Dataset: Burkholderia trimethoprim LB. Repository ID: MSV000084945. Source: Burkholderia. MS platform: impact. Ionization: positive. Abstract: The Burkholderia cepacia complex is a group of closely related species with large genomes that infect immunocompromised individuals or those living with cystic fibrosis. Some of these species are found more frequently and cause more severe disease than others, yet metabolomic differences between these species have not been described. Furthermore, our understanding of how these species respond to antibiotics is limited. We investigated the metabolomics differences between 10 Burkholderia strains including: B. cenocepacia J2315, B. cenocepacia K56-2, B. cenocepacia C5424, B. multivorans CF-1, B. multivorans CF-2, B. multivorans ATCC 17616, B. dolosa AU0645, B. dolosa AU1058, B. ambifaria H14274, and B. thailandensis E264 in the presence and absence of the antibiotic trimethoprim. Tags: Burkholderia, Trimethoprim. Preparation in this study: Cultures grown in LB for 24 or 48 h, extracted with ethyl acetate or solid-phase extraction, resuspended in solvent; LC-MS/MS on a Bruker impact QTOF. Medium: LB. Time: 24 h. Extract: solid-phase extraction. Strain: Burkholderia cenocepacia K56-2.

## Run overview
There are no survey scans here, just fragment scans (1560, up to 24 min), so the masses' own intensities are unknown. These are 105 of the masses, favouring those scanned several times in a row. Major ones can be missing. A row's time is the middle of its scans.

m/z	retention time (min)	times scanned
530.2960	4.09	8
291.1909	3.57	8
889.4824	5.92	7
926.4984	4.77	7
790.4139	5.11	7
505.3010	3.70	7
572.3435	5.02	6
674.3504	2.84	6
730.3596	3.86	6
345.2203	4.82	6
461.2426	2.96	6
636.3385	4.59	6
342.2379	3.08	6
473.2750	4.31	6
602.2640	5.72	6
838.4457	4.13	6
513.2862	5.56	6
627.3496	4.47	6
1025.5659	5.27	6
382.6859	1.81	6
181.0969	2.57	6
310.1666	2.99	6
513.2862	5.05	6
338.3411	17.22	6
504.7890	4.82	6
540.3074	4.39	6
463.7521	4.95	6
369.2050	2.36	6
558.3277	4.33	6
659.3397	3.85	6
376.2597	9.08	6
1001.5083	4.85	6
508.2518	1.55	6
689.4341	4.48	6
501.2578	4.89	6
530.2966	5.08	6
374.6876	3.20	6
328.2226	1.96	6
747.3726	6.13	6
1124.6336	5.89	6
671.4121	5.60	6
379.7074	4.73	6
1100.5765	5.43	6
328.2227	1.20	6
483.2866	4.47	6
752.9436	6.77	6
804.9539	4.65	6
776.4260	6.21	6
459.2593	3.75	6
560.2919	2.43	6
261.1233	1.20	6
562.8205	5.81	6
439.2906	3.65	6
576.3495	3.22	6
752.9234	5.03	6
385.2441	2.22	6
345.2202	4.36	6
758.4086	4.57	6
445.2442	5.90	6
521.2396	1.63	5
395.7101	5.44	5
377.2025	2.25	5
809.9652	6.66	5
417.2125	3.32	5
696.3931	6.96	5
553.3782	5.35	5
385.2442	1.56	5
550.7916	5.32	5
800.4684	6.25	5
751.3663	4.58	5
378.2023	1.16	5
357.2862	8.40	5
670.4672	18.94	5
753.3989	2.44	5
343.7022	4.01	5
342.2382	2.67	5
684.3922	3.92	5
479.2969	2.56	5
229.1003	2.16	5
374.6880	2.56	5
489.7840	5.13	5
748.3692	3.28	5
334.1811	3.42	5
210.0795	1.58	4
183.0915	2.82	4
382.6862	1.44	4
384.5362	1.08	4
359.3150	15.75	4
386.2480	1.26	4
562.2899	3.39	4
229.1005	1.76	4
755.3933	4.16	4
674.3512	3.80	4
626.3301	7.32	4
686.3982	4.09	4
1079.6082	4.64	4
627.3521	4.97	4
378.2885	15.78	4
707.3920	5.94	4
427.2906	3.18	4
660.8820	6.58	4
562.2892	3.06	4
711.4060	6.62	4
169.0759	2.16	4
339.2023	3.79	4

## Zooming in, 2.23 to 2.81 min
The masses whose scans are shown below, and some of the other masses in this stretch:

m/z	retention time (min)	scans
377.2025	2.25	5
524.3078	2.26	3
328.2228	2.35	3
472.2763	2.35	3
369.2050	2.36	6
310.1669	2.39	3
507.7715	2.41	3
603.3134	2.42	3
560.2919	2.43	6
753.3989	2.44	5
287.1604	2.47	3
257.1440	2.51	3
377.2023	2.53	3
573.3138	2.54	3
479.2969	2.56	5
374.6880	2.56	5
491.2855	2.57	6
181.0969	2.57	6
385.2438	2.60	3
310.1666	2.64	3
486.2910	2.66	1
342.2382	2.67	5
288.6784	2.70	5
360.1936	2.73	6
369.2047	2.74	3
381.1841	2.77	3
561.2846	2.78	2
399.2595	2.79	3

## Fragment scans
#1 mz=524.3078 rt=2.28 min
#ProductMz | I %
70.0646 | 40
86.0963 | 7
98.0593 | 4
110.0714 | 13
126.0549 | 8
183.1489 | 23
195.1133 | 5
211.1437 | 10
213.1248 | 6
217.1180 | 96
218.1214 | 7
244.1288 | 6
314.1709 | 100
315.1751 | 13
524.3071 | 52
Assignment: C25H42N5O7+; most likely C25H41N5O7 as [M+H]+. No structure assigned. Confidence 0.99. Likely class: Polypeptides.
Candidates for C25H41N5O7 [M+H]+, with the chance of each: 0.13 CCC(C)C(NC(=O)C1CCCN1)C(=O)N1CCCC1C(=O)N1CCCC1C(=O)NC(C(=O)O)C(C)O (in silico); 0.87 something else
Assigned peaks: 70.0646: C4H8N+; 86.0963: C5H12N+; 98.0593: C5H8NO+; 110.0714: C5H8N3+; 126.0549: C6H8NO2+; 195.1133: C10H15N2O2+; 211.1437: C11H19N2O2+; 217.1180: C9H17N2O4+; 244.1288: C10H18N3O4+; 314.1709: C14H24N3O5+; 524.3071: precursor

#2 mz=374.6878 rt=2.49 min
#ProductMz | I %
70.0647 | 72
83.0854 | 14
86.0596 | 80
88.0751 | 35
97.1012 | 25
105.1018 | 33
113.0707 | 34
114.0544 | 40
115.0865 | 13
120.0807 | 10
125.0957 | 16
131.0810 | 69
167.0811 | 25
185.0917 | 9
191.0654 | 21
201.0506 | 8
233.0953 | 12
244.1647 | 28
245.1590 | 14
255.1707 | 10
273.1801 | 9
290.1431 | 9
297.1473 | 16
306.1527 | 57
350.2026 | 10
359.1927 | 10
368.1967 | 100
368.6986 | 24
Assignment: Fragments with one fitting formula: 131.0810 C5H11N2O2+, 115.0865 C5H11N2O+, 114.0544 C5H8NO2+, 113.0707 C5H9N2O+, 105.1018 C4H13N2O+, 97.1012 C7H13+, 88.0751 C4H10NO+, 86.0596 C4H8NO+, 83.0854 C6H11+, 70.0647 C4H8N+. Often a marker: 70.0647 (proline immonium); isomers are possible.

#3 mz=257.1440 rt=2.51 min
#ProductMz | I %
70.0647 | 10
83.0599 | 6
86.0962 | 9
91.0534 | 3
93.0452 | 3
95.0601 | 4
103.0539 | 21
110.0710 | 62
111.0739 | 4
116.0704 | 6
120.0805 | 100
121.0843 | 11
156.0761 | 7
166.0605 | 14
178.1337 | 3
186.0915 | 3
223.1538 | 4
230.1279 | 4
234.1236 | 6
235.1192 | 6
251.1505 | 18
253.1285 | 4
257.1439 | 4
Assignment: Fragments with one fitting formula: 110.0710 C5H8N3+, 86.0962 C5H12N+, 83.0599 C4H7N2+, 70.0647 C4H8N+. Often a marker: 110.0710 (histidine immonium); isomers are possible.

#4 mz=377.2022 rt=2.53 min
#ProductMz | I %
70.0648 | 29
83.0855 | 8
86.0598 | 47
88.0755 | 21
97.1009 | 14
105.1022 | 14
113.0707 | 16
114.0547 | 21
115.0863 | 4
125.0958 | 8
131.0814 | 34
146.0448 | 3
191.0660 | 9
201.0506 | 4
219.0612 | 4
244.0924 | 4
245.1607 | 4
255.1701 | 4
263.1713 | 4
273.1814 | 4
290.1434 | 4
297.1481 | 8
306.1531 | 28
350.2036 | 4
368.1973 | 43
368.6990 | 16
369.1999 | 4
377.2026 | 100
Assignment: Fragments with one fitting formula: 131.0814 C5H11N2O2+, 115.0863 C5H11N2O+, 114.0547 C5H8NO2+, 113.0707 C5H9N2O+, 105.1022 C4H13N2O+, 97.1009 C7H13+, 88.0755 C4H10NO+, 86.0598 C4H8NO+, 83.0855 C6H11+, 70.0648 C4H8N+. Often a marker: 70.0648 (proline immonium); isomers are possible.

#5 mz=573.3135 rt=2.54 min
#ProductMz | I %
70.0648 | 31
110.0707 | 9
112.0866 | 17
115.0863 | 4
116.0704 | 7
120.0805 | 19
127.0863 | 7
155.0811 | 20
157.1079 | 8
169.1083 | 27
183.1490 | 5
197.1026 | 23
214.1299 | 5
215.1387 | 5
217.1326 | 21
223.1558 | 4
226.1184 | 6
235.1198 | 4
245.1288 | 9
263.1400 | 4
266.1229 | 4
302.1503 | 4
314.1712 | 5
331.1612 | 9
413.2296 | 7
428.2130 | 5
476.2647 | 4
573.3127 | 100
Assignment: [M+H]+ of C27H40N8O6; a weak lead is NC(N)=NCCCC(N)C(=O)NCC(=O)N1CCCC1C(=O)NC(Cc1ccccc1)C(=O)N1CCCC1C(=O)O or something close to it. Confidence 0.51. Likely class: Polypeptides.
Assigned peaks: 70.0648: C4H8N+; 110.0707: C5H8N3+; 112.0866: C5H10N3+; 115.0863: C5H11N2O+; 116.0704: C5H10NO2+; 127.0863: C6H11N2O+; 155.0811: C7H11N2O2+; 157.1079: C6H13N4O+; 169.1083: C7H13N4O+; 214.1299: C8H16N5O2+; 215.1387: C10H19N2O3+; 217.1326: C13H17N2O+; 223.1558: C11H19N4O+; 226.1184: C10H16N3O3+; 235.1198: C11H15N4O2+; 245.1288: C14H17N2O2+; 263.1400: C14H19N2O3+; 302.1503: C16H20N3O3+; 428.2130: C16H28N8O6+•; 573.3127: precursor

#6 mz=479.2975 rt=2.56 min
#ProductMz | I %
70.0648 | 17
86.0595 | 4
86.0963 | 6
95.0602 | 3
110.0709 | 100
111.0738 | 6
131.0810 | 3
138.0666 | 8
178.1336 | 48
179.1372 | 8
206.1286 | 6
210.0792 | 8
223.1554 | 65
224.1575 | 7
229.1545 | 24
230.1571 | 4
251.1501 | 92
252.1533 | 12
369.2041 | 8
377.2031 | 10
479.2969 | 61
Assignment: C23H39N6O5+; most likely C23H38N6O5 as [M+H]+. No structure assigned. Confidence 0.97.
Candidates for C23H38N6O5 [M+H]+, with the chance of each: 0.08 CC(C)CC(NC(=O)C1CCCN1C(=O)C(CC(C)C)NC(=O)C(N)Cc1cnc[nH]1)C(=O)O (in silico); 0.03 CCC(C)C(NC(=O)C1CCCN1C(=O)C(NC(=O)C(N)Cc1cnc[nH]1)C(C)CC)C(=O)O (in silico); 0.03 CCC(C)C(NC(=O)C1CCCN1C(=O)C(CC(C)C)NC(=O)C(N)Cc1cnc[nH]1)C(=O)O (in silico); 0.03 CCC(C)C(NC(=O)C(N)Cc1cnc[nH]1)C(=O)N1CCCC1C(=O)NC(CC(C)C)C(=O)O (in silico); 0.83 something else
Assigned peaks: 70.0648: C4H8N+; 86.0963: C5H12N+; 110.0709: C5H8N3+; 138.0666: C6H8N3O+; 178.1336: C10H16N3+; 206.1286: C11H16N3O+; 223.1554: C11H19N4O+; 251.1501: C12H19N4O2+; 479.2969: precursor

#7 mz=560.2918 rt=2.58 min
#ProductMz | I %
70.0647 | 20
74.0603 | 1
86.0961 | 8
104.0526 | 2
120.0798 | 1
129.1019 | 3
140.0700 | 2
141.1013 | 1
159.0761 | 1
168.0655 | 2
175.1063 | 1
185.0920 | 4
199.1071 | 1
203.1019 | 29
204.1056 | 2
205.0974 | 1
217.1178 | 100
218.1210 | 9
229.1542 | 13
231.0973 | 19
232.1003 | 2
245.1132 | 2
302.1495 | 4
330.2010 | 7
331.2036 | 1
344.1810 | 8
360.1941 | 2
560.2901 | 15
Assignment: C24H42N5O10+; most likely C24H41N5O10 as [M+H]+. No structure assigned. Confidence 0.96. Likely class: Polypeptides.
Candidates for C24H41N5O10 [M+H]+, with the chance of each: 0.12 CCC(C)C(NC(=O)C(CCC(=O)O)NC(=O)C(N)C(C)O)C(=O)N1CCCC1C(=O)NC(C(=O)O)C(C)O (in silico); 0.07 CC(C)CC(NC(=O)C(CCC(=O)O)NC(=O)C(N)C(C)O)C(=O)N1CCCC1C(=O)NC(C(=O)O)C(C)O (in silico); 0.81 something else
Assigned peaks: 70.0647: C4H8N+; 86.0961: C5H12N+; 203.1019: C8H15N2O4+; 217.1178: C9H17N2O4+; 231.0973: C9H15N2O5+; 330.2010: C15H28N3O5+; 344.1810: C15H26N3O6+; 560.2901: precursor

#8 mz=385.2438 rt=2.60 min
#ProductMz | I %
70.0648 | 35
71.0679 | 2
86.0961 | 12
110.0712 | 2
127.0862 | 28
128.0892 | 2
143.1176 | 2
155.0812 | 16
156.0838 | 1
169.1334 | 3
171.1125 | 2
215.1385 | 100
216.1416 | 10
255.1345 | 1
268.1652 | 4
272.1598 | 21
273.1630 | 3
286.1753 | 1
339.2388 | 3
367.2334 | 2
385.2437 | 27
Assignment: C18H33N4O5+; most likely C18H32N4O5 as [M+H]+. No structure assigned. Confidence 1.00.
Candidates for C18H32N4O5 [M+H]+, with the chance of each: 0.11 CC(C)CC(N)C(=O)NCC(=O)N1CCCC1C(=O)NC(C(=O)O)C(C)C (in silico); 0.09 CCC(C)C(N)C(=O)NCC(=O)N1CCCC1C(=O)NC(C(=O)O)C(C)C (in silico); 0.80 something else
Assigned peaks: 70.0648: C4H8N+; 86.0961: C5H12N+; 127.0862: C6H11N2O+; 155.0812: C7H11N2O2+; 215.1385: C10H19N2O3+; 272.1598: C12H22N3O4+; 385.2437: precursor

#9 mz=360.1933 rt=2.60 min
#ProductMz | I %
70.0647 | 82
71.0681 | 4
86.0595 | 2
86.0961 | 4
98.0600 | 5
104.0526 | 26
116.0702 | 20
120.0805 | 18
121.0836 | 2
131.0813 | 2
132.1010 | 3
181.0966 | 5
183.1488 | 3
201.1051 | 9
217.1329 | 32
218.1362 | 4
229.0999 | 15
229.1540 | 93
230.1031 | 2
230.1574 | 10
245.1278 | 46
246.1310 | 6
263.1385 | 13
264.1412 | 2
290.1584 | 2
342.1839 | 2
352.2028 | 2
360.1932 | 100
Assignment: C16H30N3O4S+; most likely C16H29N3O4S as [M+H]+. No structure assigned. Confidence 0.78.
Candidates for C16H29N3O4S [M+H]+, with the chance of each: 0.19 Met-Pro-Ile, CCC(C)C(NC(=O)C1CCCN1C(=O)C(N)CCSC)C(=O)O; 0.08 Met-Pro-Leu, CSCCC(N)C(=O)N1CCCC1C(=O)NC(CC(C)C)C(=O)O; 0.07 Met-Ile-Pro, CCC(C)C(NC(=O)C(N)CCSC)C(=O)N1CCCC1C(=O)O; 0.03 Met-Leu-Pro, CSCCC(N)C(=O)NC(CC(C)C)C(=O)N1CCCC1C(=O)O; 0.63 something else
Assigned peaks: 70.0647: C4H8N+; 86.0961: C5H12N+; 98.0600: C5H8NO+; 104.0526: C4H10NS+; 116.0702: C5H10NO2+; 181.0966: C9H13N2O2+; 201.1051: C9H17N2OS+; 217.1329: C13H17N2O+; 229.0999: C10H17N2O2S+; 245.1278: C14H17N2O2+; 263.1385: C14H19N2O3+; 360.1932: precursor

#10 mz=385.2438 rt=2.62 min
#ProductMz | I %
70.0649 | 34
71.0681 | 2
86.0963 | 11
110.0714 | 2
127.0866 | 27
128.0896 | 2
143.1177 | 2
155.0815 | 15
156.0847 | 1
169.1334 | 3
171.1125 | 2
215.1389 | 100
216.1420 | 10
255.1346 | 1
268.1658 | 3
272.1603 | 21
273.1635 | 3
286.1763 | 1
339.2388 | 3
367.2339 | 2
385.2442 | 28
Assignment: C18H33N4O5+; most likely C18H32N4O5 as [M+H]+. No structure assigned. Confidence 1.00. Likely class: Polypeptides.
Candidates for C18H32N4O5 [M+H]+, with the chance of each: 0.11 CC(C)CC(N)C(=O)NCC(=O)N1CCCC1C(=O)NC(C(=O)O)C(C)C (in silico); 0.09 CCC(C)C(N)C(=O)NCC(=O)N1CCCC1C(=O)NC(C(=O)O)C(C)C (in silico); 0.80 something else
Assigned peaks: 70.0649: C4H8N+; 86.0963: C5H12N+; 127.0866: C6H11N2O+; 155.0815: C7H11N2O2+; 215.1389: C10H19N2O3+; 272.1603: C12H22N3O4+; 385.2442: precursor

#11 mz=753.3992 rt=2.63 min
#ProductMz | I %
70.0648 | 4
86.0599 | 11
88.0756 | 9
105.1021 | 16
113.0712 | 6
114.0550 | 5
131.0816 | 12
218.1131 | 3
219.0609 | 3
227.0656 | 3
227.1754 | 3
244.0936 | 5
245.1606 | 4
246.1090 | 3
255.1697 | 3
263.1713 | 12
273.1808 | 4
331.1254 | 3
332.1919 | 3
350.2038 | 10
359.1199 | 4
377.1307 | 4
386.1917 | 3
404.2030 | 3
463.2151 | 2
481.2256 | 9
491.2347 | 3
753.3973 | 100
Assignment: Fragments with one fitting formula: 131.0816 C5H11N2O2+, 114.0550 C5H8NO2+, 113.0712 C5H9N2O+, 105.1021 C4H13N2O+, 88.0756 C4H10NO+, 86.0599 C4H8NO+, 70.0648 C4H8N+. Often a marker: 70.0648 (proline immonium); isomers are possible.

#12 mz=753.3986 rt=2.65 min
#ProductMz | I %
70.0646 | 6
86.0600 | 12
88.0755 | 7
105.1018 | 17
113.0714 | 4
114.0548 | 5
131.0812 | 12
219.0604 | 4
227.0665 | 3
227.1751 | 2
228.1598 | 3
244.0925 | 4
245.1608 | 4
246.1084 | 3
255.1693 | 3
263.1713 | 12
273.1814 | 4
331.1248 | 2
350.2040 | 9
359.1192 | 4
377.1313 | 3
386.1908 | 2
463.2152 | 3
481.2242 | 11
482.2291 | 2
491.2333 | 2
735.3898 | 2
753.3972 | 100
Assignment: C29H61N4O18+ fits the precursor's mass; [M+H]+ of C29H60N4O18. Structure not assigned.
Assigned peaks: 70.0646: C4H8N+; 86.0600: C4H8NO+; 88.0755: C4H10NO+; 105.1018: C4H13N2O+; 113.0714: C5H9N2O+; 114.0548: C5H8NO2+; 131.0812: C5H11N2O2+; 219.0604: C7H11N2O6+; 227.0665: C9H11N2O5+; 227.1751: C12H23N2O2+; 228.1598: C12H22NO3+; 244.0925: C9H14N3O5+; 245.1608: C10H21N4O3+; 246.1084: C9H16N3O5+; 255.1693: C13H23N2O3+; 263.1713: C10H23N4O4+; 273.1814: C13H25N2O4+; 377.1313: C13H21N4O9+; 463.2152: C16H35N2O13+; 481.2242: C16H37N2O14+; 491.2333: C19H39O14+; 735.3898: C29H59N4O17+ (loss of H2O); 753.3972: precursor

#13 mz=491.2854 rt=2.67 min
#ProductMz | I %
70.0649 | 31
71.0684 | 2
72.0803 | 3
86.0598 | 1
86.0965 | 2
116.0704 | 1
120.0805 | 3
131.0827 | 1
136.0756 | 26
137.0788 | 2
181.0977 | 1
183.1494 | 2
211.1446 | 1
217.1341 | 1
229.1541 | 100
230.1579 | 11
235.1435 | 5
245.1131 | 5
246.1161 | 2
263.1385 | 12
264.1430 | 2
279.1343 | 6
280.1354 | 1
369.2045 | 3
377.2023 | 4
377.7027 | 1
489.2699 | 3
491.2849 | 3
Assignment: C25H39N4O6+; most likely C25H38N4O6 as [M+H]+. No structure assigned. Confidence 0.98.
Candidates for C25H38N4O6 [M+H]+, with the chance of each: 0.14 tyrosyl-l-valyl-l-prolyl-l-leucine, CC(C)CC(NC(=O)C1CCCN1C(=O)C(NC(=O)C(N)Cc1ccc(O)cc1)C(C)C)C(=O)O; 0.04 CCC(C)C(NC(=O)C1CCCN1C(=O)C(NC(=O)C(N)Cc1ccc(O)cc1)C(C)C)C(=O)O (in silico); 0.82 something else
Assigned peaks: 70.0649: C4H8N+; 136.0756: C8H10NO+; 235.1435: C13H19N2O2+; 245.1131: C10H17N2O5+; 263.1385: C14H19N2O3+; 279.1343: C14H19N2O4+; 491.2849: precursor

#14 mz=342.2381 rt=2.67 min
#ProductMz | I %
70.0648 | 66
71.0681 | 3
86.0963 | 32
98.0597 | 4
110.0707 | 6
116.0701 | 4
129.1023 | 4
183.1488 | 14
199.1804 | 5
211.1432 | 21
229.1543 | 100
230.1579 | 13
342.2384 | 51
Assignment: Putatively diprotin A (C17H31N3O4, [M+H]+): N(C(=O)C1CCCN1C(=O)C(N)C(C)CC)C(C(=O)O)C(C)CC Isomers are not excluded. Belongs to Organic acids and derivatives / Carboxylic acids and derivatives.
Assigned peaks: 70.0648: C4H8N+; 86.0963: C5H12N+; 98.0597: C5H8NO+; 116.0701: C5H10NO2+; 129.1023: C6H13N2O+; 211.1432: C11H19N2O2+; 342.2384: precursor

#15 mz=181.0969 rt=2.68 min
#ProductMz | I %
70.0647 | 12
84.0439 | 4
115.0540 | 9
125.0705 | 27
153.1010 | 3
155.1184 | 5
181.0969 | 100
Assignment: Composition C9H13N2O2+; not identified further. Confidence 1.00.
Assigned peaks: 70.0647: C4H8N+; 84.0439: C4H6NO+ (loss of C5H7NO); 125.0705: C6H9N2O+ (loss of C3H4O); 181.0969: precursor

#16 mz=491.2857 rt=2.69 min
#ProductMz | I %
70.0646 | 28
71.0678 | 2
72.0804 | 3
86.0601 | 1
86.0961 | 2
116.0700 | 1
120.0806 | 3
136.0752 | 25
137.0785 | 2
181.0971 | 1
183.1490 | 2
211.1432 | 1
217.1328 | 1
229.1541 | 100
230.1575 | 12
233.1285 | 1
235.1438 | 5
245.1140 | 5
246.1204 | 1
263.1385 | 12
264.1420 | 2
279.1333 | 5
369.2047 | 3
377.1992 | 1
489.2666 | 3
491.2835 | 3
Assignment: C25H39N4O6+; most likely C25H38N4O6 as [M+H]+. No structure assigned. Confidence 0.98.
Candidates for C25H38N4O6 [M+H]+, with the chance of each: 0.14 tyrosyl-l-valyl-l-prolyl-l-leucine, CC(C)CC(NC(=O)C1CCCN1C(=O)C(NC(=O)C(N)Cc1ccc(O)cc1)C(C)C)C(=O)O; 0.04 CCC(C)C(NC(=O)C1CCCN1C(=O)C(NC(=O)C(N)Cc1ccc(O)cc1)C(C)C)C(=O)O (in silico); 0.82 something else
Assigned peaks: 70.0646: C4H8N+; 136.0752: C8H10NO+; 235.1438: C13H19N2O2+; 245.1140: C10H17N2O5+; 263.1385: C14H19N2O3+; 279.1333: C14H19N2O4+; 491.2835: precursor

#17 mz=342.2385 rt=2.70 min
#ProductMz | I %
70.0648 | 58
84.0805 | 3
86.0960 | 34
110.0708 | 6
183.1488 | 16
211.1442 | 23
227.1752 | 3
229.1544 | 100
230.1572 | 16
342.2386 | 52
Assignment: Neutral formula C17H31N3O4 ([M+H]+); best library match diprotin A, SMILES C(C)(CC)C(N)C(=O)N1CCCC1C(=O)NC(C(=O)O)C(C)CC. Stereochemistry is not determined.
Assigned peaks: 70.0648: C4H8N+; 84.0805: C5H10N+; 86.0960: C5H12N+; 211.1442: C11H19N2O2+; 342.2386: precursor

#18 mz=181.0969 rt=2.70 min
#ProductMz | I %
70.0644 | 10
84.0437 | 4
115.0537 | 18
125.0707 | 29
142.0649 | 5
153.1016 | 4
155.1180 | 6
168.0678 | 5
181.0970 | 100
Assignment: Composition C9H13N2O2+; not identified further. Confidence 1.00.
Assigned peaks: 70.0644: C4H8N+; 84.0437: C4H6NO+ (loss of C5H7NO); 125.0707: C6H9N2O+ (loss of C3H4O); 153.1016: C8H13N2O+ (loss of CO); 181.0970: precursor

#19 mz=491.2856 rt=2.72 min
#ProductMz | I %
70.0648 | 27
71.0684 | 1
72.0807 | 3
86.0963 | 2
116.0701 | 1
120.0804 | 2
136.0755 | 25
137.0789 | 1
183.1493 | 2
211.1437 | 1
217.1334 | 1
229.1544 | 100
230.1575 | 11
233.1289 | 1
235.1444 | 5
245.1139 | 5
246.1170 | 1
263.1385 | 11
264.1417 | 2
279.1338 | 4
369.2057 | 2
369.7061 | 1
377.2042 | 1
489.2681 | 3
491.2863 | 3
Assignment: C25H39N4O6+; most likely C25H38N4O6 as [M+H]+. No structure assigned. Confidence 0.98.
Candidates for C25H38N4O6 [M+H]+, with the chance of each: 0.14 tyrosyl-l-valyl-l-prolyl-l-leucine, CC(C)CC(NC(=O)C1CCCN1C(=O)C(NC(=O)C(N)Cc1ccc(O)cc1)C(C)C)C(=O)O; 0.04 CCC(C)C(NC(=O)C1CCCN1C(=O)C(NC(=O)C(N)Cc1ccc(O)cc1)C(C)C)C(=O)O (in silico); 0.82 something else
Assigned peaks: 70.0648: C4H8N+; 136.0755: C8H10NO+; 235.1444: C13H19N2O2+; 245.1139: C10H17N2O5+; 263.1385: C14H19N2O3+; 279.1338: C14H19N2O4+; 491.2863: precursor

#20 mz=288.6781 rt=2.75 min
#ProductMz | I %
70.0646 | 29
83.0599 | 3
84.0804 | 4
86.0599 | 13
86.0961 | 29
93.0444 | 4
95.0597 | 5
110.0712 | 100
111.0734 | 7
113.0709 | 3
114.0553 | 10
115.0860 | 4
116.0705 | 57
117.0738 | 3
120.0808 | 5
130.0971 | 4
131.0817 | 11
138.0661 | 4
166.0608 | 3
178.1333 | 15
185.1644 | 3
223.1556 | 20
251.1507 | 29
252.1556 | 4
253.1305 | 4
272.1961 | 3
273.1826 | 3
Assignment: Fragments with one fitting formula: 86.0961 C5H12N+, 86.0599 C4H8NO+, 70.0646 C4H8N+. Often a marker: 86.0961 (leucine or isoleucine immonium), 70.0646 (proline immonium); isomers are possible.

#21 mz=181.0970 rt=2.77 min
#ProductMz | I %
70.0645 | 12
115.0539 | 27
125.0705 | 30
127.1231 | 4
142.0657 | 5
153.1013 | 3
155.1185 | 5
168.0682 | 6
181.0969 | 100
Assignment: Composition C9H13N2O2+; not identified further.

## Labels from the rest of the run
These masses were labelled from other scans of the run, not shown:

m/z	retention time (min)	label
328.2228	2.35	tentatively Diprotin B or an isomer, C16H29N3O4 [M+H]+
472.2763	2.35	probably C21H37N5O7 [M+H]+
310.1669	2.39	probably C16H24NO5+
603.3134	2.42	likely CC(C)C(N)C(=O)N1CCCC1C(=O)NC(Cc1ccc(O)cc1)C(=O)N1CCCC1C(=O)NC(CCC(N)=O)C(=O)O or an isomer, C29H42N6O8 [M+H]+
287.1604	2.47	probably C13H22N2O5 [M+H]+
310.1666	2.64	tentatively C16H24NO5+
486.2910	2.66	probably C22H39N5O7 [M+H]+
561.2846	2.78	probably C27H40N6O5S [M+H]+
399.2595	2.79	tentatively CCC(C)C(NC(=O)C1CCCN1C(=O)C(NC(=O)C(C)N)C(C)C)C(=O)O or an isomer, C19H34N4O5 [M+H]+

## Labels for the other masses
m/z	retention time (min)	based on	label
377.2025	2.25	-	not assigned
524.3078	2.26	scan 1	probably C25H41N5O7 [M+H]+
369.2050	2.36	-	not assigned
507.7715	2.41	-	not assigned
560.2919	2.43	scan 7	probably C24H41N5O10 [M+H]+
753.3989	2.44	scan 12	probably C29H60N4O18 [M+H]+
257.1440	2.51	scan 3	not assigned
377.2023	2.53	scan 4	not assigned
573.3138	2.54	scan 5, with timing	tentatively NC(N)=NCCCC(N)C(=O)NCC(=O)N1CCCC1C(=O)NC(Cc1ccccc1)C(=O)N1CCCC1C(=O)O or an isomer, C27H40N8O6 [M+H]+, though it may just be [2M+H]+ of the molecule that gives 287.1604 (C13H22N2O5)
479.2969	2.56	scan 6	probably C23H38N6O5 [M+H]+
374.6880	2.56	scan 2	not assigned
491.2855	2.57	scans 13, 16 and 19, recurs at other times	probably C25H38N4O6 [M+H]+ (perhaps background, or a peak's tail)
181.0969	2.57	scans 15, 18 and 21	C9H13N2O2+
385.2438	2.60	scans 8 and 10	probably C18H32N4O5 [M+H]+
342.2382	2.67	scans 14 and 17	putatively diprotin A or an isomer, C17H31N3O4 [M+H]+
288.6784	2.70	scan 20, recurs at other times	not assigned (perhaps background, or a peak's tail)
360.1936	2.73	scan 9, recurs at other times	probably C16H29N3O4S [M+H]+ (perhaps background, or a peak's tail)
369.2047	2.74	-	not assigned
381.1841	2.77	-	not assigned